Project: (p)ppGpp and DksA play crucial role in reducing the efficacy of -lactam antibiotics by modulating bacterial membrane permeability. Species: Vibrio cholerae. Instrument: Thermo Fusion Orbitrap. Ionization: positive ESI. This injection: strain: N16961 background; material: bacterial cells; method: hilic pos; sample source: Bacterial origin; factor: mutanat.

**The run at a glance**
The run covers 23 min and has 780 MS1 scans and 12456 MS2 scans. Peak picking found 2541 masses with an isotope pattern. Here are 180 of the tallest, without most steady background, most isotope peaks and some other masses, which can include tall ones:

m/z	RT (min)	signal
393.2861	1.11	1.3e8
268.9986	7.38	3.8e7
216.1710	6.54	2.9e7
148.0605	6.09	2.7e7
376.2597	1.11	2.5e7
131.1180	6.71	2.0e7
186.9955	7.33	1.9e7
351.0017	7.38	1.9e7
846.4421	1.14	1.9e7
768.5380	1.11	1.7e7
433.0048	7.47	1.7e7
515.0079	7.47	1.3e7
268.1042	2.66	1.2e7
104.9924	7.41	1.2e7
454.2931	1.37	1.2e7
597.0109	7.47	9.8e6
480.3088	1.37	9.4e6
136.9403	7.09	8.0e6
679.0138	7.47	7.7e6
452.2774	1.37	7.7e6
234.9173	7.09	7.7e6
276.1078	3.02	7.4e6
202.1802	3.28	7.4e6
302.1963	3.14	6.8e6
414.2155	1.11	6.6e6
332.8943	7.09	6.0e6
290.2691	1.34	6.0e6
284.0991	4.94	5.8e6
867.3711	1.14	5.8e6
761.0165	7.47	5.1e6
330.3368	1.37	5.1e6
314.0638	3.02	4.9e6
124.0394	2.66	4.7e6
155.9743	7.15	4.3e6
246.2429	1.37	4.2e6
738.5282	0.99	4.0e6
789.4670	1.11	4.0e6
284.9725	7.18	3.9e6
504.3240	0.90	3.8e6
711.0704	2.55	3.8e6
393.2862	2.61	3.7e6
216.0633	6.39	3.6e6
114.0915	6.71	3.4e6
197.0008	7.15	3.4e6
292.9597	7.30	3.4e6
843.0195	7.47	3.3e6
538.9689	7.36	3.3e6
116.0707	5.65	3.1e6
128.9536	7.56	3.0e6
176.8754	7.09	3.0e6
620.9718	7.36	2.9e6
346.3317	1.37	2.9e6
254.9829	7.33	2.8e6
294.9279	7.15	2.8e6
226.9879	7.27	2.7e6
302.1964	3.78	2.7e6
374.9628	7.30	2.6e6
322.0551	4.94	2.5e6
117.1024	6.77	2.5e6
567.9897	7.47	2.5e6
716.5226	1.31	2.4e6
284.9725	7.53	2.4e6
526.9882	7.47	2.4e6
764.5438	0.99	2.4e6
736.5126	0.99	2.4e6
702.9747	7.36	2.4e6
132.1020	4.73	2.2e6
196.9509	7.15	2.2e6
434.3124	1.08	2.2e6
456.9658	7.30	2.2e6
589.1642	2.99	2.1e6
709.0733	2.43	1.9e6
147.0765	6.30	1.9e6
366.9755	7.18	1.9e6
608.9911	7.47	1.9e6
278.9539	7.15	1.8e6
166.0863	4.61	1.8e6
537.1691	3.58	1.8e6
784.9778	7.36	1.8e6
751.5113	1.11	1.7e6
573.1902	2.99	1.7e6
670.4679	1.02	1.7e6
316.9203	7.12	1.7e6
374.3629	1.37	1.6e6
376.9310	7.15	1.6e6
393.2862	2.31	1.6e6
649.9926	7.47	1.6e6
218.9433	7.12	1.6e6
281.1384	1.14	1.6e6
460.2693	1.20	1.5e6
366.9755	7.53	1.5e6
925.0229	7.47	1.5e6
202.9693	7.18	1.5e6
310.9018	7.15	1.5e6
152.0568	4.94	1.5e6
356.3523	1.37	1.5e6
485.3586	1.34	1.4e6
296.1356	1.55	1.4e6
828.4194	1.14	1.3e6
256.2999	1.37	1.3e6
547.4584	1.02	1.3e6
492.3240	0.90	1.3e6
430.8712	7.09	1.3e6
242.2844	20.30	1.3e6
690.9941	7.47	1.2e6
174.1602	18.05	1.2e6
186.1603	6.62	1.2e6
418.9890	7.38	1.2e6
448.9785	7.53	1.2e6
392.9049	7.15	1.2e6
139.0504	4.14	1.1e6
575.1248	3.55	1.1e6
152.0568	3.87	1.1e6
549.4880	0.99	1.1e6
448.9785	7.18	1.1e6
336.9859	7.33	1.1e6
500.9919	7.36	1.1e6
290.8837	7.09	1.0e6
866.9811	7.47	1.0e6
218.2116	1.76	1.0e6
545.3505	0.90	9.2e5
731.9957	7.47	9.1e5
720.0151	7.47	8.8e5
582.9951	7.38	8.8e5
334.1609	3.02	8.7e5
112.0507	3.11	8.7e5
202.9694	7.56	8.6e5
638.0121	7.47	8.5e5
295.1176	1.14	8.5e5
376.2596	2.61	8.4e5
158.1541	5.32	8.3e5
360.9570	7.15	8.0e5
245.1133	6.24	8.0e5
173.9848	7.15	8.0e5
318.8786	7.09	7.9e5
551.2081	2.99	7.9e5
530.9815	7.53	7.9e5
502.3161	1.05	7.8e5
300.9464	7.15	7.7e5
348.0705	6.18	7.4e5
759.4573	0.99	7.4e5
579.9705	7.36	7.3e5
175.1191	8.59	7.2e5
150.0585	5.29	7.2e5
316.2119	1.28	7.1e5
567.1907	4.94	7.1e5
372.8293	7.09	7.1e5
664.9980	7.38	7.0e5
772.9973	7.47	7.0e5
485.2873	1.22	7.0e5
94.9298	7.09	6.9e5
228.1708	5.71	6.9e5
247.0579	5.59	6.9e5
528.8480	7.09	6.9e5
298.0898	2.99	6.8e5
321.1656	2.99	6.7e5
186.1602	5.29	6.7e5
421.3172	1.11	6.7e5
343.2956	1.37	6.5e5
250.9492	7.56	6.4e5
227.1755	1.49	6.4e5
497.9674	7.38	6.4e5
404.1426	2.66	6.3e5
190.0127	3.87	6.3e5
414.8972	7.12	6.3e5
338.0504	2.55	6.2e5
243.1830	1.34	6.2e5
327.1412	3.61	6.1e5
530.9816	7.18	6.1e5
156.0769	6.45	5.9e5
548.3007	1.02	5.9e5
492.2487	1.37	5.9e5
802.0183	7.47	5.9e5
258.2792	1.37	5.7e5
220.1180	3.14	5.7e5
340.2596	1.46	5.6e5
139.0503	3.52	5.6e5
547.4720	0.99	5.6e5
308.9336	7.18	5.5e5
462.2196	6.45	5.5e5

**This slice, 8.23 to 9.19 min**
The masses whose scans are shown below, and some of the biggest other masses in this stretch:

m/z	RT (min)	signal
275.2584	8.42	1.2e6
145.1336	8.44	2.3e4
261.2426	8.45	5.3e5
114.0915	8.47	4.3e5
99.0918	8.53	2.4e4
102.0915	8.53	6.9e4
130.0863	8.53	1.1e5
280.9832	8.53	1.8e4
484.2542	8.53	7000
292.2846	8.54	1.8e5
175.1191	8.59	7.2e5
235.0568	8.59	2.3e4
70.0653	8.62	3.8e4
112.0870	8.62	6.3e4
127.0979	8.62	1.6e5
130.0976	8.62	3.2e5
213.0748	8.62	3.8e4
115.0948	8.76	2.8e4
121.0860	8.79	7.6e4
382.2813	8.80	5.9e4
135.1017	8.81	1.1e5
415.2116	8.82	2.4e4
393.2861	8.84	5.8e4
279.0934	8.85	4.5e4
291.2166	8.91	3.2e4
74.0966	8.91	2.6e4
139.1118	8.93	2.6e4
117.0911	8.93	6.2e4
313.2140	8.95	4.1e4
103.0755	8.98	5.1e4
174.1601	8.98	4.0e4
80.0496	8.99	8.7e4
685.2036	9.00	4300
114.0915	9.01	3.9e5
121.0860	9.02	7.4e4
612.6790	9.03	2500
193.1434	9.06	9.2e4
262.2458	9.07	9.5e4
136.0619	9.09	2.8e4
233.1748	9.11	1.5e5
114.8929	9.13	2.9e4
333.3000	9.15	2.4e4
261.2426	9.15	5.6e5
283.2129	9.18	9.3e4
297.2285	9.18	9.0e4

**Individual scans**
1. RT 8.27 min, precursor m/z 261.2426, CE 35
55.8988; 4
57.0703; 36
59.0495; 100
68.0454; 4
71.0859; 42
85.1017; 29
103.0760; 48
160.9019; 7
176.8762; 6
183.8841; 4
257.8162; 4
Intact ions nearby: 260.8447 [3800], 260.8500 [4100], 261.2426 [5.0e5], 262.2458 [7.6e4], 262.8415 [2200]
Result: C15H33O3+; most likely C15H32O3 as [M+H]+. No structure assigned.
Ranked candidates for C15H32O3 [M+H]+: 1-[2-(2-methoxyethoxy)ethoxy]decane, CCCCCCCCCCOCCOCCOC, p=0.45; none of these, p=0.55
Annotated peaks: 103.0760 C5H11O2+; 85.1017 C6H13+; 71.0859 C5H11+; 59.0495 C3H7O+; 57.0703 C4H9+

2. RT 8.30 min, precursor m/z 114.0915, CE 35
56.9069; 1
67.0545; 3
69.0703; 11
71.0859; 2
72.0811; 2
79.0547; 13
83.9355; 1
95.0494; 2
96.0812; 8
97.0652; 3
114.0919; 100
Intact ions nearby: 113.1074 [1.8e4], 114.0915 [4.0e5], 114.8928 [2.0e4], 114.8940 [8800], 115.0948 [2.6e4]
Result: Ion formula C6H12NO+; adduct and structure open.
Annotated peaks: 114.0919 C6H12NO+ (precursor); 97.0652 C6H9O+ loss of NH3; 96.0812 C6H10N+ loss of H2O; 79.0547 C6H7+ loss of H2O + NH3; 72.0811 C4H10N+ loss of C2H2O; 71.0859 C5H11+ loss of HNCO; 69.0703 C5H9+ loss of CH3NO; 67.0545 C5H7+ loss of CH5NO

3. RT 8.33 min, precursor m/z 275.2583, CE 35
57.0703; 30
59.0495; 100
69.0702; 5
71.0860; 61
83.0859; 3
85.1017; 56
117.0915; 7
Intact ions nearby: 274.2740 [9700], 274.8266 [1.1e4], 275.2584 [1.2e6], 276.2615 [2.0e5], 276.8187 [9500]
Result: C16H35O3+; most likely C16H34O3 as [M+H]+. No structure assigned.
Ranked candidates for C16H34O3 [M+H]+: 1-(1-decoxypropan-2-yloxy)propan-2-ol, CCCCCCCCCCOCC(C)OCC(C)O, p=0.11; CC(C)CCCC(C)CCOCC(C)OCC(C)O (in silico), p=0.08; none of these, p=0.81
Annotated peaks: 117.0915 C6H13O2+; 85.1017 C6H13+; 71.0860 C5H11+; 69.0702 C5H9+; 59.0495 C3H7O+; 57.0703 C4H9+

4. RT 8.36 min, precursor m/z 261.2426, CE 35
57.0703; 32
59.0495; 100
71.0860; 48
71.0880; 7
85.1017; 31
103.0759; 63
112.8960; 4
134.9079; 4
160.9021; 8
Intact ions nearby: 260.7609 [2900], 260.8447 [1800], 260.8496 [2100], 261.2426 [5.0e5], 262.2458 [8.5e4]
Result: C15H33O3+; most likely C15H32O3 as [M+H]+. No structure assigned.
Ranked candidates for C15H32O3 [M+H]+: 1-[2-(2-methoxyethoxy)ethoxy]decane, CCCCCCCCCCOCCOCCOC, p=0.45; none of these, p=0.55
Annotated peaks: 103.0759 C5H11O2+; 85.1017 C6H13+; 71.0860 C5H11+; 59.0495 C3H7O+; 57.0703 C4H9+

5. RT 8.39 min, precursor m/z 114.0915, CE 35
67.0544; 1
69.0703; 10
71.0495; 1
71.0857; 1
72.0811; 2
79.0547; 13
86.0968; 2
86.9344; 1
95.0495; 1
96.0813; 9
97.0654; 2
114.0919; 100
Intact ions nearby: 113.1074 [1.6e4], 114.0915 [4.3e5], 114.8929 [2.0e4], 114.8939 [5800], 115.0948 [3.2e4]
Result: Ion formula C6H12NO+; adduct and structure open.
Annotated peaks: 114.0919 C6H12NO+ (precursor); 97.0654 C6H9O+ loss of NH3; 96.0813 C6H10N+ loss of H2O; 86.0968 C5H12N+ loss of CO; 79.0547 C6H7+ loss of H2O + NH3; 72.0811 C4H10N+ loss of C2H2O; 71.0857 C5H11+ loss of HNCO; 71.0495 C4H7O+ loss of C2H5N; 69.0703 C5H9+ loss of CH3NO; 67.0544 C5H7+ loss of CH5NO

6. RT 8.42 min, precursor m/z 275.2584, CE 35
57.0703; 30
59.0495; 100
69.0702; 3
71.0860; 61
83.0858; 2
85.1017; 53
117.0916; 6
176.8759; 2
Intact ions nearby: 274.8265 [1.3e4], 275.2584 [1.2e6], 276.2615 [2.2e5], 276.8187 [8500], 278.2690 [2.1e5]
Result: C16H35O3+; most likely C16H34O3 as [M+H]+. No structure assigned.
Ranked candidates for C16H34O3 [M+H]+: 1-(1-decoxypropan-2-yloxy)propan-2-ol, CCCCCCCCCCOCC(C)OCC(C)O, p=0.11; CC(C)CCCC(C)CCOCC(C)OCC(C)O (in silico), p=0.08; none of these, p=0.81
Annotated peaks: 117.0916 C6H13O2+; 85.1017 C6H13+; 71.0860 C5H11+; 59.0495 C3H7O+; 57.0703 C4H9+

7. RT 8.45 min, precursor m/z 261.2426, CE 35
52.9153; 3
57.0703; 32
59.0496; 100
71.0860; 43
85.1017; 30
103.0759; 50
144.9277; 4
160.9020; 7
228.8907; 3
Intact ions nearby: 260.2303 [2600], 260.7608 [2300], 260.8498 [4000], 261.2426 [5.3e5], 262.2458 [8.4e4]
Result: C15H33O3+; most likely C15H32O3 as [M+H]+. No structure assigned.
Ranked candidates for C15H32O3 [M+H]+: 1-[2-(2-methoxyethoxy)ethoxy]decane, CCCCCCCCCCOCCOCCOC, p=0.45; none of these, p=0.55
Annotated peaks: 103.0759 C5H11O2+; 85.1017 C6H13+; 71.0860 C5H11+; 59.0496 C3H7O+; 57.0703 C4H9+

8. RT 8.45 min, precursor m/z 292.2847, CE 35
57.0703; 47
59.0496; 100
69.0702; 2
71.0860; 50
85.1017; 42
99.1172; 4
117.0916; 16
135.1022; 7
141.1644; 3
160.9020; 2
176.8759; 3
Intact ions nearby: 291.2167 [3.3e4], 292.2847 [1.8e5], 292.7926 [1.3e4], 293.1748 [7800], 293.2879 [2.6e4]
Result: C16H38NO3+; most likely C16H34O3 as [M+NH4]+. No structure assigned.
Annotated peaks: 135.1022 C6H15O3+; 117.0916 C6H13O2+; 85.1017 C6H13+; 71.0860 C5H11+; 59.0496 C3H7O+; 57.0703 C4H9+

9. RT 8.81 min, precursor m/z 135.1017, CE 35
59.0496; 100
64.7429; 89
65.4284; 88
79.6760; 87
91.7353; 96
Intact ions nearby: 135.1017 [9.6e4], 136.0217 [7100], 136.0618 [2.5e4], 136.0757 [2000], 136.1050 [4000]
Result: Ion formula C6H15O3+; adduct and structure open. A better scan would help confirm this. Some main peaks are unassigned, so the spectrum may be mixed.

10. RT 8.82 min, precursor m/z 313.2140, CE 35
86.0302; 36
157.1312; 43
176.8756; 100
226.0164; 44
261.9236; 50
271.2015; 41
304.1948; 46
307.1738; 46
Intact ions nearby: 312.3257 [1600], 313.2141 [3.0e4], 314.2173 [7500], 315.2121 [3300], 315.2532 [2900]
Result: Ion formula C16H34KO3+; adduct and structure open. This ion alone may not settle the call. Some main peaks are unassigned, so the spectrum may be mixed.

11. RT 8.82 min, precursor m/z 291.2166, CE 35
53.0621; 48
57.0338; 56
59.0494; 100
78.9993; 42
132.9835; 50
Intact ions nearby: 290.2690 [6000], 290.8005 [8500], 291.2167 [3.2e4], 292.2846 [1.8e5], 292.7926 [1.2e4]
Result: Ion formula probably C15H31O5+.
Annotated peaks: 59.0494 C3H7O+; 57.0338 C3H5O+

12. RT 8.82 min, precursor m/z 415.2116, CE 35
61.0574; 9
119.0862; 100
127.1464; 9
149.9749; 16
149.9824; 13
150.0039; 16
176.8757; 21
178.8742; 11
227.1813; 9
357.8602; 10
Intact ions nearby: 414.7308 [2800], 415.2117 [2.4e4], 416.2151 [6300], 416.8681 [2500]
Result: Ion formula probably C24H31O6+.
Ranked candidates: Schizandrin, COc1cc2c(c(OC)c1OC)-c1c(cc(OC)c(OC)c1OC)CC(C)(O)C(C)C2 as [M+H-H2O]+, p=0.37; Dimethyldibenzylidene sorbitol, Cc1ccc(C2OC3COC(c4ccc(C)c(C)c4)OC3C(C(O)CO)O2)cc1C as [M+H]+, p=0.06; CCc1ccc(C2OC3COC(c4ccc(CC)cc4)OC3C(C(O)CO)O2)cc1 as [M+H]+, p=0.04; none of these, p=0.53
Annotated peaks: 227.1813 C17H23+; 119.0862 C9H11+

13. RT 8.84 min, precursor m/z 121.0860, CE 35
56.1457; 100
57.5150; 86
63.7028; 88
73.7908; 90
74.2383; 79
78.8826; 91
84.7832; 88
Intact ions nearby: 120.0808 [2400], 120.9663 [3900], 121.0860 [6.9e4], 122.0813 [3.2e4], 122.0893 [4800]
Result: Ion formula probably C5H13O3+. A better scan would help confirm this. Some main peaks are unassigned, so the spectrum may be mixed.

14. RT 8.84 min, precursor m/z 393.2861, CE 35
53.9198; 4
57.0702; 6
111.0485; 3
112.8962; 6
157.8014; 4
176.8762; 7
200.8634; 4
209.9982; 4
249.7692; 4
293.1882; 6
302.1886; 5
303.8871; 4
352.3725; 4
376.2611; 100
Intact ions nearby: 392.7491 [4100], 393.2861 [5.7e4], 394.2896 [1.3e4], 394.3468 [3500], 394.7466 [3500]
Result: Ion formula probably C21H37N4O3+. A better scan would help confirm this.
Annotated peaks: 376.2611 C21H34N3O3+ loss of NH3; 293.1882 C16H25N2O3+; 57.0702 C4H9+

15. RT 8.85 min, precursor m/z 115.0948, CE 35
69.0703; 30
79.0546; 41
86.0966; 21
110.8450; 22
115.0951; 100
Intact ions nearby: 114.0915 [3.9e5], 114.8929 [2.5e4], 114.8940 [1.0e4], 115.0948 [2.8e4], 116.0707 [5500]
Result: [M+H]+ of C6H11NO; best candidate, uncertain: Caprolactam, OC1=NCCCCC1. The selected precursor is its M+1 isotope peak. The spectrum may be mixed.

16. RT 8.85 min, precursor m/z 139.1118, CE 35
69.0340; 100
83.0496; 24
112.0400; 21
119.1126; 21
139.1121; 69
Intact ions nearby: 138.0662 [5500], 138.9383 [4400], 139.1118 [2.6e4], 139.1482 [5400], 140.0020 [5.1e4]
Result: [M+H]+ of C9H14O; a weak lead is Isophorone, CC1=CC(=O)CC(C)(C)C1 or something close to it.
Ranked candidates for C9H14O [M+H]+: Isophorone, CC1=CC(=O)CC(C)(C)C1, p=0.48; 3,5,6-trimethylcyclohex-2-en-1-one, CC1=CC(=O)C(C)C(C)C1, p=0.06; none of these, p=0.46
Annotated peaks: 139.1121 C9H15O+ (precursor); 83.0496 C5H7O+ loss of C4H8; 69.0340 C4H5O+ loss of C5H10

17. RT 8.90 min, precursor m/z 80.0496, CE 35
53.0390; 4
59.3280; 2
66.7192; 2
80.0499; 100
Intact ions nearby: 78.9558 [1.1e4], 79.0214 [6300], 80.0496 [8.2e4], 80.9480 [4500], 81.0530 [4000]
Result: Ion formula C5H6N+; adduct and structure open. A better scan would help confirm this.

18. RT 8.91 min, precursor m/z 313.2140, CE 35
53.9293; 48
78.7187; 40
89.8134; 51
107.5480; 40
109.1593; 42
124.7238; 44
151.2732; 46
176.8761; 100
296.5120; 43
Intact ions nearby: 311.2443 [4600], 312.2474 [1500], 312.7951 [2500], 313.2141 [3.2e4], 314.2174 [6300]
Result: Ion formula C16H34KO3+; adduct and structure open. This ion alone may not settle the call. Some main peaks are unassigned, so the spectrum may be mixed.

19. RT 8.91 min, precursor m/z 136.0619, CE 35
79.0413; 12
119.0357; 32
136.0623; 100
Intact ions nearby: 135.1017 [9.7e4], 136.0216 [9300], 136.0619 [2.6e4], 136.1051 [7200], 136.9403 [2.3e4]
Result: Ion formula C5H6N5+; adduct and structure open. A better scan would help confirm this.
Annotated peaks: 136.0623 C5H6N5+ (precursor); 119.0357 C5H3N4+ loss of NH3

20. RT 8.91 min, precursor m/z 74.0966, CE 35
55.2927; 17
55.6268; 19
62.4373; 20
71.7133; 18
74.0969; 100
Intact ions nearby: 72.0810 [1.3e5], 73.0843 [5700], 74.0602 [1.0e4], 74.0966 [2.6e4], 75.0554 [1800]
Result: Ion formula C4H12N+; adduct and structure open. A better scan would help confirm this.

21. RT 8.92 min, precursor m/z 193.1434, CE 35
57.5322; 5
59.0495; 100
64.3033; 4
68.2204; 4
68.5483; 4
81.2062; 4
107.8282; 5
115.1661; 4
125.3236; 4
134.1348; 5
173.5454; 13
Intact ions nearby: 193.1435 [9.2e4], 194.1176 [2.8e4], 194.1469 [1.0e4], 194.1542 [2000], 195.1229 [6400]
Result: C9H21O4+; most likely C9H20O4 as [M+H]+. No structure assigned. A better scan would help confirm this.
Ranked candidates for C9H20O4 [M+H]+: 2-[2-(2-hydroxypropoxy)propoxy]propan-1-ol, CC(O)COC(C)COC(C)CO, p=0.11; 3-[3-(3-hydroxypropoxy)propoxy]propan-1-ol, OCCCOCCCOCCCO, p=0.07; 1-[2-(2-hydroxypropoxy)propoxy]propan-2-ol, CC(O)COCC(C)OCC(C)O, p=0.03; none of these, p=0.79
Annotated peaks: 59.0495 C3H7O+

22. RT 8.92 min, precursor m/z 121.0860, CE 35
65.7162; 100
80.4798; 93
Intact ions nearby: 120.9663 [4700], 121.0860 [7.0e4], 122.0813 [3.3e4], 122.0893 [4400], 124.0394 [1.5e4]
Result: Ion formula probably C5H13O3+. A better scan would help confirm this. Some main peaks are unassigned, so the spectrum may be mixed.

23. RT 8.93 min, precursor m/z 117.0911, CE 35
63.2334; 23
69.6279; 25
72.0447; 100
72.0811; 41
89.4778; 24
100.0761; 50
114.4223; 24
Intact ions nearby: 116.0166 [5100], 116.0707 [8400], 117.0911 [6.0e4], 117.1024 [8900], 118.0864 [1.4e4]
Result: Ion formula probably C6H13O2+. May be an in-source fragment. Some main peaks are unassigned, so the spectrum may be mixed.

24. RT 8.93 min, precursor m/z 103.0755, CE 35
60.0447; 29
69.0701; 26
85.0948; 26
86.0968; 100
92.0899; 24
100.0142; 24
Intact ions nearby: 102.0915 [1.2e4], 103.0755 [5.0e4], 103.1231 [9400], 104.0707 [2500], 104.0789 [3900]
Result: Formula: undetermined. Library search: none.

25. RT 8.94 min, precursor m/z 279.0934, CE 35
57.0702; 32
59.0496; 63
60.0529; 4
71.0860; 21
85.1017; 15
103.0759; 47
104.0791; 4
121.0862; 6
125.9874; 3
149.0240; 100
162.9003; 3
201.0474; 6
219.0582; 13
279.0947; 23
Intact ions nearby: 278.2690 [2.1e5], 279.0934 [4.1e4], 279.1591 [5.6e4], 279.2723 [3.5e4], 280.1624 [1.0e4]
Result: Ion formula probably C18H16OP+. Some main peaks are unassigned, so the spectrum may be mixed. The spectrum may be mixed.

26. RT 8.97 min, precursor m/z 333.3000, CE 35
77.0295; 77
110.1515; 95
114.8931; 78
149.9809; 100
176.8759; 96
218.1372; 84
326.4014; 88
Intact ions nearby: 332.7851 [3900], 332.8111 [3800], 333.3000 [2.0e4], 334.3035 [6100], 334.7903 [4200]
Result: Ion formula C19H41O4+; adduct and structure open. A better scan would help confirm this. Some main peaks are unassigned, so the spectrum may be mixed.

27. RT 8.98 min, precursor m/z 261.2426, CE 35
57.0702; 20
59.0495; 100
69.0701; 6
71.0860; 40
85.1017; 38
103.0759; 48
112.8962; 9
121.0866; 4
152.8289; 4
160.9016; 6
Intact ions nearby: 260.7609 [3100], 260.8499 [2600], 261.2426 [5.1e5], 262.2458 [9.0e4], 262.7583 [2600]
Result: C15H33O3+; most likely C15H32O3 as [M+H]+. No structure assigned. Likely class: Organooxygen compounds.
Ranked candidates for C15H32O3 [M+H]+: 1-[2-(2-methoxyethoxy)ethoxy]decane, CCCCCCCCCCOCCOCCOC, p=0.45; none of these, p=0.55
Annotated peaks: 121.0866 C5H13O3+; 103.0759 C5H11O2+; 85.1017 C6H13+; 71.0860 C5H11+; 69.0701 C5H9+; 59.0495 C3H7O+; 57.0702 C4H9+

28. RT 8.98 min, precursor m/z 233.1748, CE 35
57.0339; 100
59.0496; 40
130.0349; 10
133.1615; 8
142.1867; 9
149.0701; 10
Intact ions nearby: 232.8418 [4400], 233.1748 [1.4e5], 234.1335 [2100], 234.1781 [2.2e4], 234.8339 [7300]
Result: Ion formula C12H25O4+; adduct and structure open.
Annotated peaks: 59.0496 C3H7O+; 57.0339 C3H5O+

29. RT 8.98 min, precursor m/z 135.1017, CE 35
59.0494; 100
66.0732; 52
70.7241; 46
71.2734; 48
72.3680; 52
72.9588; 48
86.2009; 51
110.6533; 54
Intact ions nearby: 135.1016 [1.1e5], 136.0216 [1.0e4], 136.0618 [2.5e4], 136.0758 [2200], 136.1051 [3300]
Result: C6H15O3+; most likely C6H14O3 as [M+H]+. No structure assigned. Some main peaks are unassigned, so the spectrum may be mixed.

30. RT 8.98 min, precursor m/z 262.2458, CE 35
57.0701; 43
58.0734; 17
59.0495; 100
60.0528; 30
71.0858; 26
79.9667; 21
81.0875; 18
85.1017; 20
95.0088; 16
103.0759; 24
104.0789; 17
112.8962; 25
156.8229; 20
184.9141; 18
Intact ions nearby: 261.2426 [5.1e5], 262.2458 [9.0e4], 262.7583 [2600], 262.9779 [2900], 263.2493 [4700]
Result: C15H33O3+; most likely C15H32O3 as [M+H]+. No structure assigned. The selected precursor is its M+1 isotope peak.

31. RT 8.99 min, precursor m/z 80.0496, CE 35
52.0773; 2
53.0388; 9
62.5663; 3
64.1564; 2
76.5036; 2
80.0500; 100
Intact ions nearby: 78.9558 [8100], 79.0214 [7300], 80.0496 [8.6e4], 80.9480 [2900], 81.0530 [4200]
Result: Ion formula C5H6N+; adduct and structure open. A better scan would help confirm this.
Annotated peaks: 80.0500 C5H6N+ (precursor); 53.0388 C4H5+ loss of HCN

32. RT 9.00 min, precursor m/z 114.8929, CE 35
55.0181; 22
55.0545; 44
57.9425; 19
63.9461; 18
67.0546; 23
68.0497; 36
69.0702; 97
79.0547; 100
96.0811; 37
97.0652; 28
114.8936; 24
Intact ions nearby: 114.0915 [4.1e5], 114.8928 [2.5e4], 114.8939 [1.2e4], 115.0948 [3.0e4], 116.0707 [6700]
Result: Formula: undetermined. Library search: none. The spectrum may be mixed.

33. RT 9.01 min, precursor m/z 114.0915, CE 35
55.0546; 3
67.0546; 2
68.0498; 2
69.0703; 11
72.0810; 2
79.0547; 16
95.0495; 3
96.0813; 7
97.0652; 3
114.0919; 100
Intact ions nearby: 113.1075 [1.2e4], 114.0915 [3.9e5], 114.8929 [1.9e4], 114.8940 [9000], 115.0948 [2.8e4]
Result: Ion formula C6H12NO+; adduct and structure open.
Annotated peaks: 114.0919 C6H12NO+ (precursor); 97.0652 C6H9O+ loss of NH3; 96.0813 C6H10N+ loss of H2O; 79.0547 C6H7+ loss of H2O + NH3; 72.0810 C4H10N+ loss of C2H2O; 69.0703 C5H9+ loss of CH3NO; 68.0498 C4H6N+ loss of C2H6O; 67.0546 C5H7+ loss of CH5NO; 55.0546 C4H7+ loss of C2H5NO

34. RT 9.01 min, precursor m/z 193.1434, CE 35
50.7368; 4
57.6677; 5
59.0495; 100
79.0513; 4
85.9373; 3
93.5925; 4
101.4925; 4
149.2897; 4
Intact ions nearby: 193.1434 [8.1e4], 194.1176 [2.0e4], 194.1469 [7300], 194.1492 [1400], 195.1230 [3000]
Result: Ion formula C9H21O4+; adduct and structure open.
Annotated peaks: 59.0495 C3H7O+

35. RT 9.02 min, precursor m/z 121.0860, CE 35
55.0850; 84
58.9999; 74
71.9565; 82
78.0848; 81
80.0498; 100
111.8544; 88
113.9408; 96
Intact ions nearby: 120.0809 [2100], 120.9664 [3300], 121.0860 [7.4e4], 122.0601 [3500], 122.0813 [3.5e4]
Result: C5H13O3+; most likely C5H12O3 as [M+H]+. No structure assigned. Some main peaks are unassigned, so the spectrum may be mixed.

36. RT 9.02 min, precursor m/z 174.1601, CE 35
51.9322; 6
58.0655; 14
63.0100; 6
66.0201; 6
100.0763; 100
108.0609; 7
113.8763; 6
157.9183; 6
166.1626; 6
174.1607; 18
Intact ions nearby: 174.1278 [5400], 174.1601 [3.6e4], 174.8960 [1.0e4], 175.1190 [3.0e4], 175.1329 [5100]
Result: C8H20N3O+; most likely C8H19N3O as [M+H]+. No structure assigned.
Annotated peaks: 174.1607 C8H20N3O+ (precursor); 100.0763 C5H10NO+ loss of C3H10N2; 58.0655 C3H8N+

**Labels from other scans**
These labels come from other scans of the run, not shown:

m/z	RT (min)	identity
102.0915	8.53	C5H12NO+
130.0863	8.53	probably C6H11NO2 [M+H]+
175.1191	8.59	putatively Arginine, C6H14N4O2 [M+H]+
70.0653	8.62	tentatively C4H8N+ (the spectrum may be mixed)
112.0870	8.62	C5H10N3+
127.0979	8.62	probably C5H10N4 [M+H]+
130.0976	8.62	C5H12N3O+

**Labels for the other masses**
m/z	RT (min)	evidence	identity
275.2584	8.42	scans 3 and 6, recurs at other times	probably C16H34O3 [M+H]+ (perhaps background, or a peak's tail)
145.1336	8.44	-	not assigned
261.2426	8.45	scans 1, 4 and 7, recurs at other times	probably C15H32O3 [M+H]+ (perhaps background, or a peak's tail)
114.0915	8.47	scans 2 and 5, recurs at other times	C6H12NO+ (perhaps background, or a peak's tail)
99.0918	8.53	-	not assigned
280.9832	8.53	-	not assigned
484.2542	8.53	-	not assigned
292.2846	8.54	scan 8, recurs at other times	probably C16H34O3 [M+NH4]+ (perhaps background, or a peak's tail)
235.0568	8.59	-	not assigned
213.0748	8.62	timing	probably [M+K]+ of the molecule that gives 175.1191 (putatively Arginine)
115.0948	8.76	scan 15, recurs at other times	perhaps an isotope peak of C6H12NO+ (perhaps background, or a peak's tail)
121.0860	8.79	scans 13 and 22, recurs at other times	tentatively C5H13O3+ (the spectrum may be mixed) (perhaps background, or a peak's tail)
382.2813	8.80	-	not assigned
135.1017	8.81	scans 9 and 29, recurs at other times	probably C6H14O3 [M+H]+ (the spectrum may be mixed) (perhaps background, or a peak's tail)
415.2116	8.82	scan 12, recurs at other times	tentatively C24H31O6+ (perhaps background, or a peak's tail)
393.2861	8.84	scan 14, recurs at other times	tentatively C21H37N4O3+ (perhaps background, or a peak's tail)
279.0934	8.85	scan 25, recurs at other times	tentatively C18H16OP+ (the spectrum may be mixed) (perhaps background, or a peak's tail)
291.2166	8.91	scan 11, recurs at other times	tentatively C15H31O5+ (perhaps background, or a peak's tail)
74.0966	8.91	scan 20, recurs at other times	probably C4H12N+ (perhaps background, or a peak's tail)
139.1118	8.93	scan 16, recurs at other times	tentatively Isophorone or an isomer, C9H14O [M+H]+ (perhaps background, or a peak's tail)
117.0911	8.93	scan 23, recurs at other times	tentatively C6H13O2+ (the spectrum may be mixed) (perhaps background, or a peak's tail)
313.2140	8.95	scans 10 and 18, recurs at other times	probably C16H34KO3+ (the spectrum may be mixed) (perhaps background, or a peak's tail)
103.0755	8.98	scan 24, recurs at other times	not assigned (perhaps background, or a peak's tail)
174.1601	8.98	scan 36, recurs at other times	probably C8H19N3O [M+H]+ (perhaps background, or a peak's tail)
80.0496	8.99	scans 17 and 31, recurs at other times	probably C5H6N+ (perhaps background, or a peak's tail)
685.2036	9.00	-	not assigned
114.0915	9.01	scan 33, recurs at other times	C6H12NO+ (perhaps background, or a peak's tail)
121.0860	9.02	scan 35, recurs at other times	probably C5H12O3 [M+H]+ (the spectrum may be mixed) (perhaps background, or a peak's tail)
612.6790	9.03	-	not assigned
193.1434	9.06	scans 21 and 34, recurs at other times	probably C9H20O4 [M+H]+ (perhaps background, or a peak's tail)
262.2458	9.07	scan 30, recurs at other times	perhaps an isotope peak of C15H33O3+ (perhaps background, or a peak's tail)
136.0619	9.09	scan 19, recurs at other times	probably C5H6N5+ (perhaps background, or a peak's tail)
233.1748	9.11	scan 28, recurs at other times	C12H25O4+ (perhaps background, or a peak's tail)
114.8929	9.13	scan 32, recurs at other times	not assigned (perhaps background, or a peak's tail)
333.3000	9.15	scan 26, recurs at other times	probably C19H41O4+ (the spectrum may be mixed) (perhaps background, or a peak's tail)
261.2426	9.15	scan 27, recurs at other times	probably C15H32O3 [M+H]+ (perhaps background, or a peak's tail)
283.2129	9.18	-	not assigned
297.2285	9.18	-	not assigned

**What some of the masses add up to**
- At 8.59 min, 2 masses probably come from one molecule, putatively Arginine (C6H14N4O2): 175.1191 [M+H]+ and 213.0748 [M+K]+.